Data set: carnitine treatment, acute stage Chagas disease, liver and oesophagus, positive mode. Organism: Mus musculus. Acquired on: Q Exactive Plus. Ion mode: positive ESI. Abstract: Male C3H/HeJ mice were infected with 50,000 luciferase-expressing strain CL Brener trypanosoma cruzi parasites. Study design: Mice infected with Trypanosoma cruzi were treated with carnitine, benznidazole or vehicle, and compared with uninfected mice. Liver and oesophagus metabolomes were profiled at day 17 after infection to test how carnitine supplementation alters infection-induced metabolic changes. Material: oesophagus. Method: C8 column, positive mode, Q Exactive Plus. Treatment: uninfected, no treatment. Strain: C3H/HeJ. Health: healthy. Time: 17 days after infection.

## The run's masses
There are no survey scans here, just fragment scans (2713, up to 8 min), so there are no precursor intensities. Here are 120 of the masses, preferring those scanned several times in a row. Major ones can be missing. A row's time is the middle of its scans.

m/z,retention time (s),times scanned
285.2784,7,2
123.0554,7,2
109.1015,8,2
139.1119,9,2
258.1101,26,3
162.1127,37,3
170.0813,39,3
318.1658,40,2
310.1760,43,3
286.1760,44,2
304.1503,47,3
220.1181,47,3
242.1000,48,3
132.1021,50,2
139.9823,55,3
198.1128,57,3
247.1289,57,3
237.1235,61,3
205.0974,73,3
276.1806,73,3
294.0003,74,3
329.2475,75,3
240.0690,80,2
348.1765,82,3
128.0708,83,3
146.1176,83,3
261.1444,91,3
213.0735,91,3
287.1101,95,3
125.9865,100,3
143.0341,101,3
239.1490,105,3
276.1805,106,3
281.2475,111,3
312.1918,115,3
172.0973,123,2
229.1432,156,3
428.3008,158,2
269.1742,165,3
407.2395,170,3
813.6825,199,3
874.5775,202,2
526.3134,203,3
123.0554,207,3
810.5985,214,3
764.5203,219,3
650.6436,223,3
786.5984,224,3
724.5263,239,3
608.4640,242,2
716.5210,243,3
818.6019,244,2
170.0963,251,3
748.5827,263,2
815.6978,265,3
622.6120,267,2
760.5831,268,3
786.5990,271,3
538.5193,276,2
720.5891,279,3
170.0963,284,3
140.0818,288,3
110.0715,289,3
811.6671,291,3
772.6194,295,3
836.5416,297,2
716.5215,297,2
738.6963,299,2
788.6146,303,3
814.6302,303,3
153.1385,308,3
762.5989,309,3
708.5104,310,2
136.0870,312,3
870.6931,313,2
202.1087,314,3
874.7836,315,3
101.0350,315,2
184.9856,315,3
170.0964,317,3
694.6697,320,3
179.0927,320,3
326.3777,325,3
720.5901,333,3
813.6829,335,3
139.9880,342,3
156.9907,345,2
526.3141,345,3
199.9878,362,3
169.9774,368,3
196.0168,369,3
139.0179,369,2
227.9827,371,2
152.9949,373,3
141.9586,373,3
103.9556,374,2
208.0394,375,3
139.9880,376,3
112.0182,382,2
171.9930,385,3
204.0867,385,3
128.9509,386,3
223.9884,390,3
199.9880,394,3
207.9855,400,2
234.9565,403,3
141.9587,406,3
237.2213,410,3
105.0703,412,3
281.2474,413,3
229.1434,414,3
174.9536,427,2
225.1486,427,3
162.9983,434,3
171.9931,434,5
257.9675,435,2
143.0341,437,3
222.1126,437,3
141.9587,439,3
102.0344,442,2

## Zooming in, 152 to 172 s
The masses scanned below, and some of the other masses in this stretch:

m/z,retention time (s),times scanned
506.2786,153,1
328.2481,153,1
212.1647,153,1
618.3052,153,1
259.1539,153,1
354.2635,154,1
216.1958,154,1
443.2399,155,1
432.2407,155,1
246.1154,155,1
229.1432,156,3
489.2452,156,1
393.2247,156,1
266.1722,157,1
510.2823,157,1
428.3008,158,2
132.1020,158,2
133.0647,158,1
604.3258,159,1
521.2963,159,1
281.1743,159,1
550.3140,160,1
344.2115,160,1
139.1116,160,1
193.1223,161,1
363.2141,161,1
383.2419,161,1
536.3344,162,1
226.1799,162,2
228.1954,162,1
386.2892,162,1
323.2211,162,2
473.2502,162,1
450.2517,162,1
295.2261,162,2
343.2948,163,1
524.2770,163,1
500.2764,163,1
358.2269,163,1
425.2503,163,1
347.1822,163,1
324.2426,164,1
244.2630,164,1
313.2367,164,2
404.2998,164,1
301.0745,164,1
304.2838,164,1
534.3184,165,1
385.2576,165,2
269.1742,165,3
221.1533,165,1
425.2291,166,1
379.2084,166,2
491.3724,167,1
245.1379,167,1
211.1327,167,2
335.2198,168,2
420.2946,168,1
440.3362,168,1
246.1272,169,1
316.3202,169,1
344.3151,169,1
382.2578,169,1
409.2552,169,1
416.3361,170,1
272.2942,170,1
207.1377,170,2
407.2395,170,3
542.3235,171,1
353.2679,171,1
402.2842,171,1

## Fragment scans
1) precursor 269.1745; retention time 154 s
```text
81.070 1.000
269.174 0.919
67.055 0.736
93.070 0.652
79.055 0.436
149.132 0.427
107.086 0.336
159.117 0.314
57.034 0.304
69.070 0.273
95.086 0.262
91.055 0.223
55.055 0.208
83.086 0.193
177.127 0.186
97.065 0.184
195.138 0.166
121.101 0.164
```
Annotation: The ion is C15H25O4+. Confidence 1.00.
Peaks:
55.055 = C4H7+
57.034 = C3H5O+
67.055 = C5H7+
69.070 = C5H9+
79.055 = C6H7+
81.070 = C6H9+
83.086 = C6H11+
91.055 = C7H7+
93.070 = C7H9+
95.086 = C7H11+
97.065 = C6H9O+
107.086 = C8H11+
121.101 = C9H13+
149.132 = C11H17+
159.117 = C12H15+
177.127 = C12H17O+ (C3H8O3 lost)
195.138 = C12H19O2+ (C3H6O2 lost)
269.174 = precursor

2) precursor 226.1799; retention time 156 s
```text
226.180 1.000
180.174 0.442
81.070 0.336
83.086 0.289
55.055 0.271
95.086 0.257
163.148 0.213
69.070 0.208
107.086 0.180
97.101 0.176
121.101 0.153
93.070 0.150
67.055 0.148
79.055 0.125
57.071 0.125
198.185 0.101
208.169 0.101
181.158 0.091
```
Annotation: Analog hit: FA 13:1;O2 | [M+H-H2O]+ | delta -0.9840 | +HN -O. Ion formula C13H24NO2+. Probably O replaced by NH (such as acid to amide); the site is not known. The formula is firmer than the structure.
Peaks:
55.055 = C4H7+
57.071 = C4H9+
67.055 = C5H7+
69.070 = C5H9+
79.055 = C6H7+
81.070 = C6H9+
83.086 = C6H11+
93.070 = C7H9+
95.086 = C7H11+
97.101 = C7H13+
107.086 = C8H11+
121.101 = C9H13+
163.148 = C12H19+ (CH5NO2 lost)
180.174 = C12H22N+ (CH2O2 lost)
181.158 = C12H21O+ (CH3NO lost)
226.180 = precursor

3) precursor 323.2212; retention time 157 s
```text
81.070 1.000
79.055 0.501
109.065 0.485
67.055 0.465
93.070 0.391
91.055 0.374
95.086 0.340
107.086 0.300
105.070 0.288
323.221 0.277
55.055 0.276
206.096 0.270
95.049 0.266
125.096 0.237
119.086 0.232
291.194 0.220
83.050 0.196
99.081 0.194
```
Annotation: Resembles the [M+H-H2O]+ spectrum of FA 18:3;O2 (m/z 293.2111); the precursor differs by +CH2O. Ion formula C19H31O4+. The scaffold is a hypothesis.
Peaks:
55.055 = C4H7+
67.055 = C5H7+
79.055 = C6H7+
81.070 = C6H9+
83.050 = C5H7O+
91.055 = C7H7+
93.070 = C7H9+
95.049 = C6H7O+
95.086 = C7H11+
99.081 = C6H11O+
105.070 = C8H9+
107.086 = C8H11+
109.065 = C7H9O+
119.086 = C9H11+
125.096 = C8H13O+
323.221 = precursor

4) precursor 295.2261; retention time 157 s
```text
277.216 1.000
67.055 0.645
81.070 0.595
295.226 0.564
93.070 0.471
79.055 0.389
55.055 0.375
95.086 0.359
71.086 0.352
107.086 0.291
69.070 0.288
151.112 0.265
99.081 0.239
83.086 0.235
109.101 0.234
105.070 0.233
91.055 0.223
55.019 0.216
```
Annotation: The ion is C18H31O3+. Confidence 1.00.
Peaks:
55.019 = C3H3O+
55.055 = C4H7+
67.055 = C5H7+
69.070 = C5H9+
71.086 = C5H11+
79.055 = C6H7+
81.070 = C6H9+
83.086 = C6H11+
91.055 = C7H7+
93.070 = C7H9+
95.086 = C7H11+
99.081 = C6H11O+
105.070 = C8H9+
107.086 = C8H11+
109.101 = C8H13+
151.112 = C10H15O+
277.216 = C18H29O2+ (H2O lost)
295.226 = precursor

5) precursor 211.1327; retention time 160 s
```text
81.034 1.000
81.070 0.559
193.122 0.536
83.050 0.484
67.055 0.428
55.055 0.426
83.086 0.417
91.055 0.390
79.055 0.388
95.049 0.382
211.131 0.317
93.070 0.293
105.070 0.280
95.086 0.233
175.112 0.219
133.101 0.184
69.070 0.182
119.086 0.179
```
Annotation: The ion is C12H19O3+. Confidence 1.00.
Peaks:
55.055 = C4H7+
67.055 = C5H7+
69.070 = C5H9+
79.055 = C6H7+
81.034 = C5H5O+
81.070 = C6H9+
83.050 = C5H7O+
83.086 = C6H11+
91.055 = C7H7+
93.070 = C7H9+
95.049 = C6H7O+
95.086 = C7H11+
105.070 = C8H9+
119.086 = C9H11+ (C3H8O3 lost)
133.101 = C10H13+ (C2H6O3 lost)
175.112 = C12H15O+ (2 H2O lost)
193.122 = C12H17O2+ (H2O lost)
211.131 = precursor

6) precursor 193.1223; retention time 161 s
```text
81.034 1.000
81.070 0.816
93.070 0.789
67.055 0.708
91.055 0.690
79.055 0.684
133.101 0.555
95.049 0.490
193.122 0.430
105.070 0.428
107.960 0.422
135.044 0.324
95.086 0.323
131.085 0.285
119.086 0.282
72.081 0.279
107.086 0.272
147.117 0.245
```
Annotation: The ion is C12H17O2+. Confidence 1.00.
Peaks:
67.055 = C5H7+
79.055 = C6H7+
81.034 = C5H5O+
81.070 = C6H9+
91.055 = C7H7+
93.070 = C7H9+
95.049 = C6H7O+ (C6H10O lost)
95.086 = C7H11+ (C5H6O2 lost)
105.070 = C8H9+ (C4H8O2 lost)
107.086 = C8H11+ (C4H6O2 lost)
119.086 = C9H11+ (C3H6O2 lost)
131.085 = C10H11+ (C2H6O2 lost)
133.101 = C10H13+ (C2H4O2 lost)
135.044 = C8H7O2+ (C4H10 lost)
147.117 = C11H15+ (CH2O2 lost)
193.122 = precursor

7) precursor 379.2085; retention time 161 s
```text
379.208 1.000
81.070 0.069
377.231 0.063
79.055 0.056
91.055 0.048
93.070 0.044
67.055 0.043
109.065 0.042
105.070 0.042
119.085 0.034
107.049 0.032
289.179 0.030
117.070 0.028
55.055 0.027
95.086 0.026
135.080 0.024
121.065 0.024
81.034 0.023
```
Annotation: Ion C19H32NaO6+, likely [M+Na]+ of C19H32O6; structure open. Confidence 0.96.
Peaks:
55.055 = C4H7+
67.055 = C5H7+
79.055 = C6H7+
81.034 = C5H5O+
81.070 = C6H9+
91.055 = C7H7+
93.070 = C7H9+
95.086 = C7H11+
105.070 = C8H9+
107.049 = C7H7O+
109.065 = C7H9O+
117.070 = C9H9+
119.085 = C9H11+
121.065 = C8H9O+
135.080 = C9H11O+
379.208 = precursor

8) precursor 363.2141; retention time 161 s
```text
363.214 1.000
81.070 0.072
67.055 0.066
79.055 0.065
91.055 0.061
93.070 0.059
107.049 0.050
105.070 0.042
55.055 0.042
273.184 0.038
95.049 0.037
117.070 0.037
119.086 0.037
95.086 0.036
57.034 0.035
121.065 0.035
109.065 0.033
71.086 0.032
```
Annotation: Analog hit: 4-acetyloxy-8-(3-oxo-2-pent-2-enylcyclopenten-1-yl)octanoic acid | CCC=CCC1=C(CCCCC(CCC(=O)O)OC(C)=O)CCC1=O | [M+H]+ | delta +12.0000 | +C. That gives C21H30O5 ([M+H]+). The formula is firmer than the structure.
Peaks:
55.055 = C4H7+
67.055 = C5H7+
79.055 = C6H7+
81.070 = C6H9+
91.055 = C7H7+
93.070 = C7H9+
95.049 = C6H7O+
95.086 = C7H11+
105.070 = C8H9+
107.049 = C7H7O+
109.065 = C7H9O+
117.070 = C9H9+
119.086 = C9H11+
121.065 = C8H9O+
363.214 = precursor

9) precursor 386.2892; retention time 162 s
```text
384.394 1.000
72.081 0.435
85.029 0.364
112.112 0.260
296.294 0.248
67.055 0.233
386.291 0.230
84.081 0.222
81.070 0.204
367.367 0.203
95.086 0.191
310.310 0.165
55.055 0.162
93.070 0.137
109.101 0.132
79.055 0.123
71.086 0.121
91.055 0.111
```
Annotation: Tentative composition C21H40NO5+. Confidence 0.71.
Peaks:
55.055 = C4H7+
67.055 = C5H7+
71.086 = C5H11+
72.081 = C4H10N+
79.055 = C6H7+
81.070 = C6H9+
84.081 = C5H10N+
85.029 = C4H5O2+
91.055 = C7H7+
93.070 = C7H9+
95.086 = C7H11+
109.101 = C8H13+
112.112 = C7H14N+
386.291 = precursor

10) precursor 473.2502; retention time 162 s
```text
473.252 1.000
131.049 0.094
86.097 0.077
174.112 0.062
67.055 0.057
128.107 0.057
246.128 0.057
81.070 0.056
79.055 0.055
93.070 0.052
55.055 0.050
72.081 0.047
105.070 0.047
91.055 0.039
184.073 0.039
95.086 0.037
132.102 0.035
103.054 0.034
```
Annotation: Small ions: 105.070 C8H9+, 103.054 C8H7+, 95.086 C7H11+, 93.070 C7H9+, 91.055 C7H7+, 86.097 C5H12N+, 81.070 C6H9+, 79.055 C6H7+, 72.081 C4H10N+, 67.055 C5H7+, 55.055 C4H7+. No confident formula. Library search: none.

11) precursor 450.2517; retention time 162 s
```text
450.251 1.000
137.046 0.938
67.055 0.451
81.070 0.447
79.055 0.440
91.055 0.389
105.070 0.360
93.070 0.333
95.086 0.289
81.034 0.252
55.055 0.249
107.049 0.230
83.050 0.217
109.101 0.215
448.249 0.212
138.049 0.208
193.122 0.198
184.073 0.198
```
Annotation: Small ions: 109.101 C8H13+, 107.049 C7H7O+, 105.070 C8H9+, 95.086 C7H11+, 93.070 C7H9+, 91.055 C7H7+, 83.050 C5H7O+, 81.070 C6H9+, 81.034 C5H5O+, 79.055 C6H7+, 67.055 C5H7+, 55.055 C4H7+. No confident formula. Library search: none.

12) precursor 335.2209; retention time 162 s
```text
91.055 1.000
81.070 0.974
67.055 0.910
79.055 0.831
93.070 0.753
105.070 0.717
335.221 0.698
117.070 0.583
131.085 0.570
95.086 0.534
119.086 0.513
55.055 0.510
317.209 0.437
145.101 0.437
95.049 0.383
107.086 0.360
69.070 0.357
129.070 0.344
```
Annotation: The ion is C20H31O4+. Confidence 1.00.
Peaks:
55.055 = C4H7+
67.055 = C5H7+
69.070 = C5H9+
79.055 = C6H7+
81.070 = C6H9+
91.055 = C7H7+
93.070 = C7H9+
95.049 = C6H7O+
95.086 = C7H11+
105.070 = C8H9+
107.086 = C8H11+
117.070 = C9H9+
119.086 = C9H11+
129.070 = C10H9+
131.085 = C10H11+
145.101 = C11H13+
335.221 = precursor
Chance of each structure for C20H32O5 [M+H-H2O]+:
10% Prostaglandin H2, CCCCCC(O)C=CC1C2CC(OO2)C1CC=CCCCC(=O)O
5% PGI2, CCCCCC(O)C=CC1C(O)CC2OC(=CCCCC(=O)O)CC21
85% not listed

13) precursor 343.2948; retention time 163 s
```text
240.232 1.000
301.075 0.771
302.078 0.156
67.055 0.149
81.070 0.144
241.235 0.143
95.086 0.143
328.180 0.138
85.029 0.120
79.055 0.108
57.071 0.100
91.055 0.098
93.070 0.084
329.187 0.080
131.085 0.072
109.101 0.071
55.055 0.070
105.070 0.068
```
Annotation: The ion is C19H39N2O3+. Confidence 0.99. Class: Carboxylic acids and derivatives.
Peaks:
55.055 = C4H7+
57.071 = C4H9+
67.055 = C5H7+
79.055 = C6H7+
81.070 = C6H9+
85.029 = C4H5O2+
91.055 = C7H7+
93.070 = C7H9+
95.086 = C7H11+
105.070 = C8H9+
109.101 = C8H13+
131.085 = C10H11+
240.232 = C15H30NO+

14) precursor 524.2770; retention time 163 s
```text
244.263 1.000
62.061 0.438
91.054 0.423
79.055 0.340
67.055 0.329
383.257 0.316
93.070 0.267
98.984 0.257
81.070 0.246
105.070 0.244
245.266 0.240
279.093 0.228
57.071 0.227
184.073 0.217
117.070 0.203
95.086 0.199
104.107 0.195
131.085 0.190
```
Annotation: Candidate ion formulas, none certain: C27H43NO7P+ 0.70. Top candidate: [M+H]+ of C27H42NO7P. Under C27H43NO7P+: assigned product ions: 244.263 C15H34NO+, 184.073 C5H15NO4P+, 131.085 C10H11+, 117.070 C9H9+, 105.070 C8H9+, 104.107 C5H14NO+, 98.984 H4O4P+, 95.086 C7H11+, 93.070 C7H9+, 91.054 C7H7+, 81.070 C6H9+, 79.055 C6H7+, 67.055 C5H7+, 62.061 C2H8NO+, 57.071 C4H9+. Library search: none.

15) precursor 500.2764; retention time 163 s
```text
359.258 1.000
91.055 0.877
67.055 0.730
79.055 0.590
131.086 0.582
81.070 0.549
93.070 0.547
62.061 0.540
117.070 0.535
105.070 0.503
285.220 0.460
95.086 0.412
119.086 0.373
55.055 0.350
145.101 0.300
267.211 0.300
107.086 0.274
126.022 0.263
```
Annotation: The ion is C25H43NO7P+. Confidence 1.00. Class: Glycerophospholipids.
Peaks:
55.055 = C4H7+
62.061 = C2H8NO+
67.055 = C5H7+
79.055 = C6H7+
81.070 = C6H9+
91.055 = C7H7+
93.070 = C7H9+
95.086 = C7H11+
105.070 = C8H9+
107.086 = C8H11+
117.070 = C9H9+
119.086 = C9H11+
131.086 = C10H11+
145.101 = C11H13+
267.211 = C20H27+
359.258 = C23H35O3+

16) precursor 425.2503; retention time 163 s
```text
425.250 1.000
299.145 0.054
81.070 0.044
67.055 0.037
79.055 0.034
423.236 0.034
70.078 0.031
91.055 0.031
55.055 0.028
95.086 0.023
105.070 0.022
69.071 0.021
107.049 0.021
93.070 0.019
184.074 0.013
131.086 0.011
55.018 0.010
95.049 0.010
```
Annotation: Small ions: 131.086 C10H11+, 105.070 C8H9+, 95.086 C7H11+, 95.049 C6H7O+, 93.070 C7H9+, 91.055 C7H7+, 81.070 C6H9+, 79.055 C6H7+, 69.071 C5H9+, 67.055 C5H7+, 55.055 C4H7+, 55.018 C3H3O+. No confident formula. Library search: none.

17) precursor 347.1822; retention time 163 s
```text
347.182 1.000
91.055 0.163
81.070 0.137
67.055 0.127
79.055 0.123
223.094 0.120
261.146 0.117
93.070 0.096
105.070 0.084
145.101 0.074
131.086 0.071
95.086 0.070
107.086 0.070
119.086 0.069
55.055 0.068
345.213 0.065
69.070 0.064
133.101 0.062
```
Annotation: Tentative composition C18H28NaO5+. Confidence 0.55.
Peaks:
55.055 = C4H7+
67.055 = C5H7+
69.070 = C5H9+
79.055 = C6H7+
81.070 = C6H9+
91.055 = C7H7+
93.070 = C7H9+
95.086 = C7H11+
105.070 = C8H9+
107.086 = C8H11+
119.086 = C9H11+
131.086 = C10H11+
133.101 = C10H13+
145.101 = C11H13+
223.094 = C10H16NaO4+
261.146 = C14H22NaO3+ (C4H6O2 lost)
347.182 = precursor

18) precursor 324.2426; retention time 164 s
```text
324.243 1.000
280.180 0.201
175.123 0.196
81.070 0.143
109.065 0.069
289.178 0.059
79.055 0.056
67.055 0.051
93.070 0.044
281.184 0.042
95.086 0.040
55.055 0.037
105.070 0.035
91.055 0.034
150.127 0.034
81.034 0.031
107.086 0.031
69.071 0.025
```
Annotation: Tentative composition C21H30N3+. Confidence 0.84.
Peaks:
55.055 = C4H7+
67.055 = C5H7+
69.071 = C5H9+
79.055 = C6H7+
81.070 = C6H9+
91.055 = C7H7+
93.070 = C7H9+
95.086 = C7H11+
105.070 = C8H9+
107.086 = C8H11+
150.127 = C10H16N+
175.123 = C11H15N2+
324.243 = precursor

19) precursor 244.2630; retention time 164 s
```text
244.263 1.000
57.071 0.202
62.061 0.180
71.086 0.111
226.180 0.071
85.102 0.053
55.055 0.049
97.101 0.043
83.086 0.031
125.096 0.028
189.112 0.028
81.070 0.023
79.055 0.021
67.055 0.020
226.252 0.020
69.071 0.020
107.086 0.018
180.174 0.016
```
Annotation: The ion is C15H34NO+. Confidence 1.00.
Peaks:
55.055 = C4H7+
57.071 = C4H9+
62.061 = C2H8NO+
67.055 = C5H7+
69.071 = C5H9+
71.086 = C5H11+
81.070 = C6H9+
83.086 = C6H11+
85.102 = C6H13+
97.101 = C7H13+
244.263 = precursor

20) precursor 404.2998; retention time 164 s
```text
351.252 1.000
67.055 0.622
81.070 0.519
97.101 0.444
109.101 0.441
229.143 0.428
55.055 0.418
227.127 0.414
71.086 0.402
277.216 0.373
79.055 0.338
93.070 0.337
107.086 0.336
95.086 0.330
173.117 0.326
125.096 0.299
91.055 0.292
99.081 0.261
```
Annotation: Ion C21H42NO6+, likely [M+NH4]+ of C21H38O6; structure open. Confidence 0.96.
Peaks:
55.055 = C4H7+
67.055 = C5H7+
71.086 = C5H11+
79.055 = C6H7+
81.070 = C6H9+
91.055 = C7H7+
93.070 = C7H9+
95.086 = C7H11+
97.101 = C7H13+
99.081 = C6H11O+
107.086 = C8H11+
109.101 = C8H13+
125.096 = C8H13O+
173.117 = C9H17O3+
277.216 = C18H29O2+

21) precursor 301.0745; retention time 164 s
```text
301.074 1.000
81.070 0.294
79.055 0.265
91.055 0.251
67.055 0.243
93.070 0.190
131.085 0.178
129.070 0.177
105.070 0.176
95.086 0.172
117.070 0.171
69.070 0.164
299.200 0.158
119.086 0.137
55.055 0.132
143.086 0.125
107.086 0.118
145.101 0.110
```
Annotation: Tentative composition C18H15NaOP+. This ion alone may not settle the call.

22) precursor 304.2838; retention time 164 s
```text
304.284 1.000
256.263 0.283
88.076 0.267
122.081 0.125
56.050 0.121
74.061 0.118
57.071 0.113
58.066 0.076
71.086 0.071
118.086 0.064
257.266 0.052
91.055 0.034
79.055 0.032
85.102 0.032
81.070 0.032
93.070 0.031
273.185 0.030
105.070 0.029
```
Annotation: [M+H]+ of C17H37NO3; a weak lead is N,N-bis(2-hydroxyethyl)tridecan-1-amine oxide, CCCCCCCCCCCCC[N+]([O-])(CCO)CCO or something close to it. Confidence 0.59.
Peaks:
56.050 = C3H6N+
57.071 = C4H9+
58.066 = C3H8N+
71.086 = C5H11+
74.061 = C3H8NO+
79.055 = C6H7+
81.070 = C6H9+
85.102 = C6H13+
88.076 = C4H10NO+
91.055 = C7H7+
93.070 = C7H9+
105.070 = C8H9+
118.086 = C5H12NO2+
122.081 = C4H12NO3+
256.263 = C16H34NO+ (CH4O2 lost)
304.284 = precursor

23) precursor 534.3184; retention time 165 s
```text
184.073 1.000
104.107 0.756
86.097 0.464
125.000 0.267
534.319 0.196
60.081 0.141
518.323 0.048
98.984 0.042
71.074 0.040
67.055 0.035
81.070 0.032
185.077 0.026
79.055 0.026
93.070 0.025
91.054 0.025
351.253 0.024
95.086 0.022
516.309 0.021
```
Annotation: Probably PC 18:2, C26H48NO8P, as [M+H]+. Confidence 0.86.
Peaks:
60.081 = C3H10N+
86.097 = C5H12N+
98.984 = H4O4P+
104.107 = C5H14NO+
125.000 = C2H6O4P+
184.073 = C5H15NO4P+
534.319 = precursor

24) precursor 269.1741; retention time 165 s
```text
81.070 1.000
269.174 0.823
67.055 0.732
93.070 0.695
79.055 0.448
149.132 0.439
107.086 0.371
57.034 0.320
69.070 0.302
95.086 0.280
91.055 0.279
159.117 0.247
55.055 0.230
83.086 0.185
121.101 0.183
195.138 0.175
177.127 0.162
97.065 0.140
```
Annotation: The ion is C15H25O4+. Confidence 1.00.
Peaks:
55.055 = C4H7+
57.034 = C3H5O+
67.055 = C5H7+
69.070 = C5H9+
79.055 = C6H7+
81.070 = C6H9+
83.086 = C6H11+
91.055 = C7H7+
93.070 = C7H9+
95.086 = C7H11+
97.065 = C6H9O+
107.086 = C8H11+
121.101 = C9H13+
149.132 = C11H17+
159.117 = C12H15+
177.127 = C12H17O+ (C3H8O3 lost)
195.138 = C12H19O2+ (C3H6O2 lost)
269.174 = precursor

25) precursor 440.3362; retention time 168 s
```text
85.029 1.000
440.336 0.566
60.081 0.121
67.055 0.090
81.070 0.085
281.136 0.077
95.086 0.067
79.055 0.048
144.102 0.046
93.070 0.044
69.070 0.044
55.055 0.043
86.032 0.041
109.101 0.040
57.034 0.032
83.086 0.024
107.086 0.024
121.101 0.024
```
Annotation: [M+H]+ of CAR 18:2;O, C25H45NO5 (rule-based lipid annotation). The places of the oxygens and of any double bond are not determined.
Peaks:
55.055 = C4H7+
60.081 = C3H10N+
67.055 = C5H7+
69.070 = C5H9+
79.055 = C6H7+
81.070 = C6H9+
85.029 = C4H5O2+
93.070 = C7H9+
95.086 = C7H11+
144.102 = C7H14NO2+
440.336 = precursor

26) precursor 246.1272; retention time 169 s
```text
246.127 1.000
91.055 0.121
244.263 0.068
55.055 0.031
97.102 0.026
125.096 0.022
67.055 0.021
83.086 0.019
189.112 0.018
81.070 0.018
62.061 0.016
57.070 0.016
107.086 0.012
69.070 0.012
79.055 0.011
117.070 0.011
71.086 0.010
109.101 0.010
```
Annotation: Tentative composition C18H16N+. This scan alone may not settle the call. Confidence 0.69.
Peaks:
55.055 = C4H7+
57.070 = C4H9+
67.055 = C5H7+
69.070 = C5H9+
79.055 = C6H7+
81.070 = C6H9+
91.055 = C7H7+
107.086 = C8H11+
117.070 = C9H9+
246.127 = precursor

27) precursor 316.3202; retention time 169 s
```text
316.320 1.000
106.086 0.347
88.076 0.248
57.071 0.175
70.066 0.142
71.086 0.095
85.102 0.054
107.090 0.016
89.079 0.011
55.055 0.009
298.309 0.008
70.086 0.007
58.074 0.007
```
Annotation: The ion is C19H42NO2+. Confidence 1.00.
Peaks:
57.071 = C4H9+
71.086 = C5H11+
85.102 = C6H13+
316.320 = precursor

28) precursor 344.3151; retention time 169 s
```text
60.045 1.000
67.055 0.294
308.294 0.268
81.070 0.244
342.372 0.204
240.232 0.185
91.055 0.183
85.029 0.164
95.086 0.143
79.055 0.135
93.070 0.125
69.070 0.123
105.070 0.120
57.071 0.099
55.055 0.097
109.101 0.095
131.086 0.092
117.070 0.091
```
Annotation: Ion C20H42NO3+, likely [M+H]+ of C20H41NO3; structure open. Confidence 0.97.
Peaks:
55.055 = C4H7+
57.071 = C4H9+
60.045 = C2H6NO+
67.055 = C5H7+
69.070 = C5H9+
79.055 = C6H7+
81.070 = C6H9+
85.029 = C4H5O2+
91.055 = C7H7+
93.070 = C7H9+
95.086 = C7H11+
105.070 = C8H9+
109.101 = C8H13+
117.070 = C9H9+
131.086 = C10H11+
240.232 = C15H30NO+

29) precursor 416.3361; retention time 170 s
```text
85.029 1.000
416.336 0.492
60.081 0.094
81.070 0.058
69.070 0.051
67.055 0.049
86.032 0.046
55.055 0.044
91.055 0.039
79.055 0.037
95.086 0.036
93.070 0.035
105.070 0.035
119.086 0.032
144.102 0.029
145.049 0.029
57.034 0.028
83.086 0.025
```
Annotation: Level 3: CAR 16:0;O | C23H45NO5 | [M+H]+. Only the carbons, unsaturation and extra oxygens of the chain are known.
Peaks:
55.055 = C4H7+
60.081 = C3H10N+
67.055 = C5H7+
69.070 = C5H9+
81.070 = C6H9+
85.029 = C4H5O2+
416.336 = precursor

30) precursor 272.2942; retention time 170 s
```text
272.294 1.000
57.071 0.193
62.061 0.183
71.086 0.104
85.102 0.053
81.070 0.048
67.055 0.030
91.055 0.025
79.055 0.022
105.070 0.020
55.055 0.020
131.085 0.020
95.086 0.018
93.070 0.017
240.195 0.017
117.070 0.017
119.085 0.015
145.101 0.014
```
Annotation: Ion C17H38NO+, likely [M+H]+ of C17H37NO; structure open. Confidence 0.95.
Peaks:
55.055 = C4H7+
57.071 = C4H9+
62.061 = C2H8NO+
67.055 = C5H7+
71.086 = C5H11+
81.070 = C6H9+
85.102 = C6H13+
95.086 = C7H11+
272.294 = precursor

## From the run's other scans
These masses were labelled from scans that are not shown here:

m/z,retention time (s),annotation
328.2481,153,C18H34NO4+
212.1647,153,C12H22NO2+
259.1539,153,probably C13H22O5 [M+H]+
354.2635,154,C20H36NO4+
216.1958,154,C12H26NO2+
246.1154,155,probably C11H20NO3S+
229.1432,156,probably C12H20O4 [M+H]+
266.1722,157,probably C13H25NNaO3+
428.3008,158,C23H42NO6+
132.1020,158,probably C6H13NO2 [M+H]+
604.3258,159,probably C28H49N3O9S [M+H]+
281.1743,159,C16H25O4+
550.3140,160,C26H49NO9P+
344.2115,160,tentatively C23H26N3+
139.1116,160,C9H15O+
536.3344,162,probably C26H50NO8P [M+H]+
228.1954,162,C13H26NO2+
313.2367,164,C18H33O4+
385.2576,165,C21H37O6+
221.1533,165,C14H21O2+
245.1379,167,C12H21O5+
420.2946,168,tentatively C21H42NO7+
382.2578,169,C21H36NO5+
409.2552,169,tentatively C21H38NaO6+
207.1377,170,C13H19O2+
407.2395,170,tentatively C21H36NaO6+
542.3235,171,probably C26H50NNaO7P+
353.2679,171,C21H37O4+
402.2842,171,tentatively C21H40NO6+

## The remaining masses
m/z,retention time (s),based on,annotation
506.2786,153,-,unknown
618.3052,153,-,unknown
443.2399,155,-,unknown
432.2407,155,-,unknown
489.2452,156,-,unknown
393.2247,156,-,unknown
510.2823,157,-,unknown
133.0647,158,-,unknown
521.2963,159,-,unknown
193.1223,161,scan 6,C12H17O2+
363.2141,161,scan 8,probably C21H30O5 [M+H]+
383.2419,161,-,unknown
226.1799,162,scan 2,C13H24NO2+
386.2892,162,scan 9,tentatively C21H40NO5+
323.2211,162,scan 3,C19H31O4+
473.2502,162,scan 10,unknown
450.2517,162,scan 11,unknown
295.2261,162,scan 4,C18H31O3+
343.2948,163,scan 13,C19H39N2O3+
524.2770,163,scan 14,unknown
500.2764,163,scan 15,C25H43NO7P+
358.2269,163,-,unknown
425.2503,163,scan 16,unknown
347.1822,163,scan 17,tentatively C18H28NaO5+
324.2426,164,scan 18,tentatively C21H30N3+
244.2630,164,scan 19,C15H34NO+
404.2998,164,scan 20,probably C21H38O6 [M+NH4]+
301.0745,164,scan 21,tentatively C18H15NaOP+
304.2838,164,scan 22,"tentatively N,N-bis(2-hydroxyethyl)tridecan-1-amine oxide or an isomer, C17H37NO3 [M+H]+, usually a lab contaminant"
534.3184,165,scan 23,"likely PC 18:2, C26H48NO8P [M+H]+"
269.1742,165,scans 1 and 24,C15H25O4+
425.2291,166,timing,probably [M+K]+ of the molecule that gives 404.2998 (C21H38O6)
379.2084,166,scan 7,probably C19H32O6 [M+Na]+
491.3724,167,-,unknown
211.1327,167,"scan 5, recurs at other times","C12H19O3+ (perhaps background, or a peak's tail)"
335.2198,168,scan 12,C20H31O4+
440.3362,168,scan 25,"CAR 18:2;O, C25H45NO5 [M+H]+"
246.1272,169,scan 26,tentatively C18H16N+
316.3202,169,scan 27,C19H42NO2+
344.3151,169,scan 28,probably C20H41NO3 [M+H]+
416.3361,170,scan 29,"CAR 16:0;O, C23H45NO5 [M+H]+"
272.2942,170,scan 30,probably C17H37NO [M+H]+

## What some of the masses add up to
- At 164 s, 2 masses probably come from one molecule, C21H38O6: 404.2998 [M+NH4]+ and 425.2291 [M+K]+.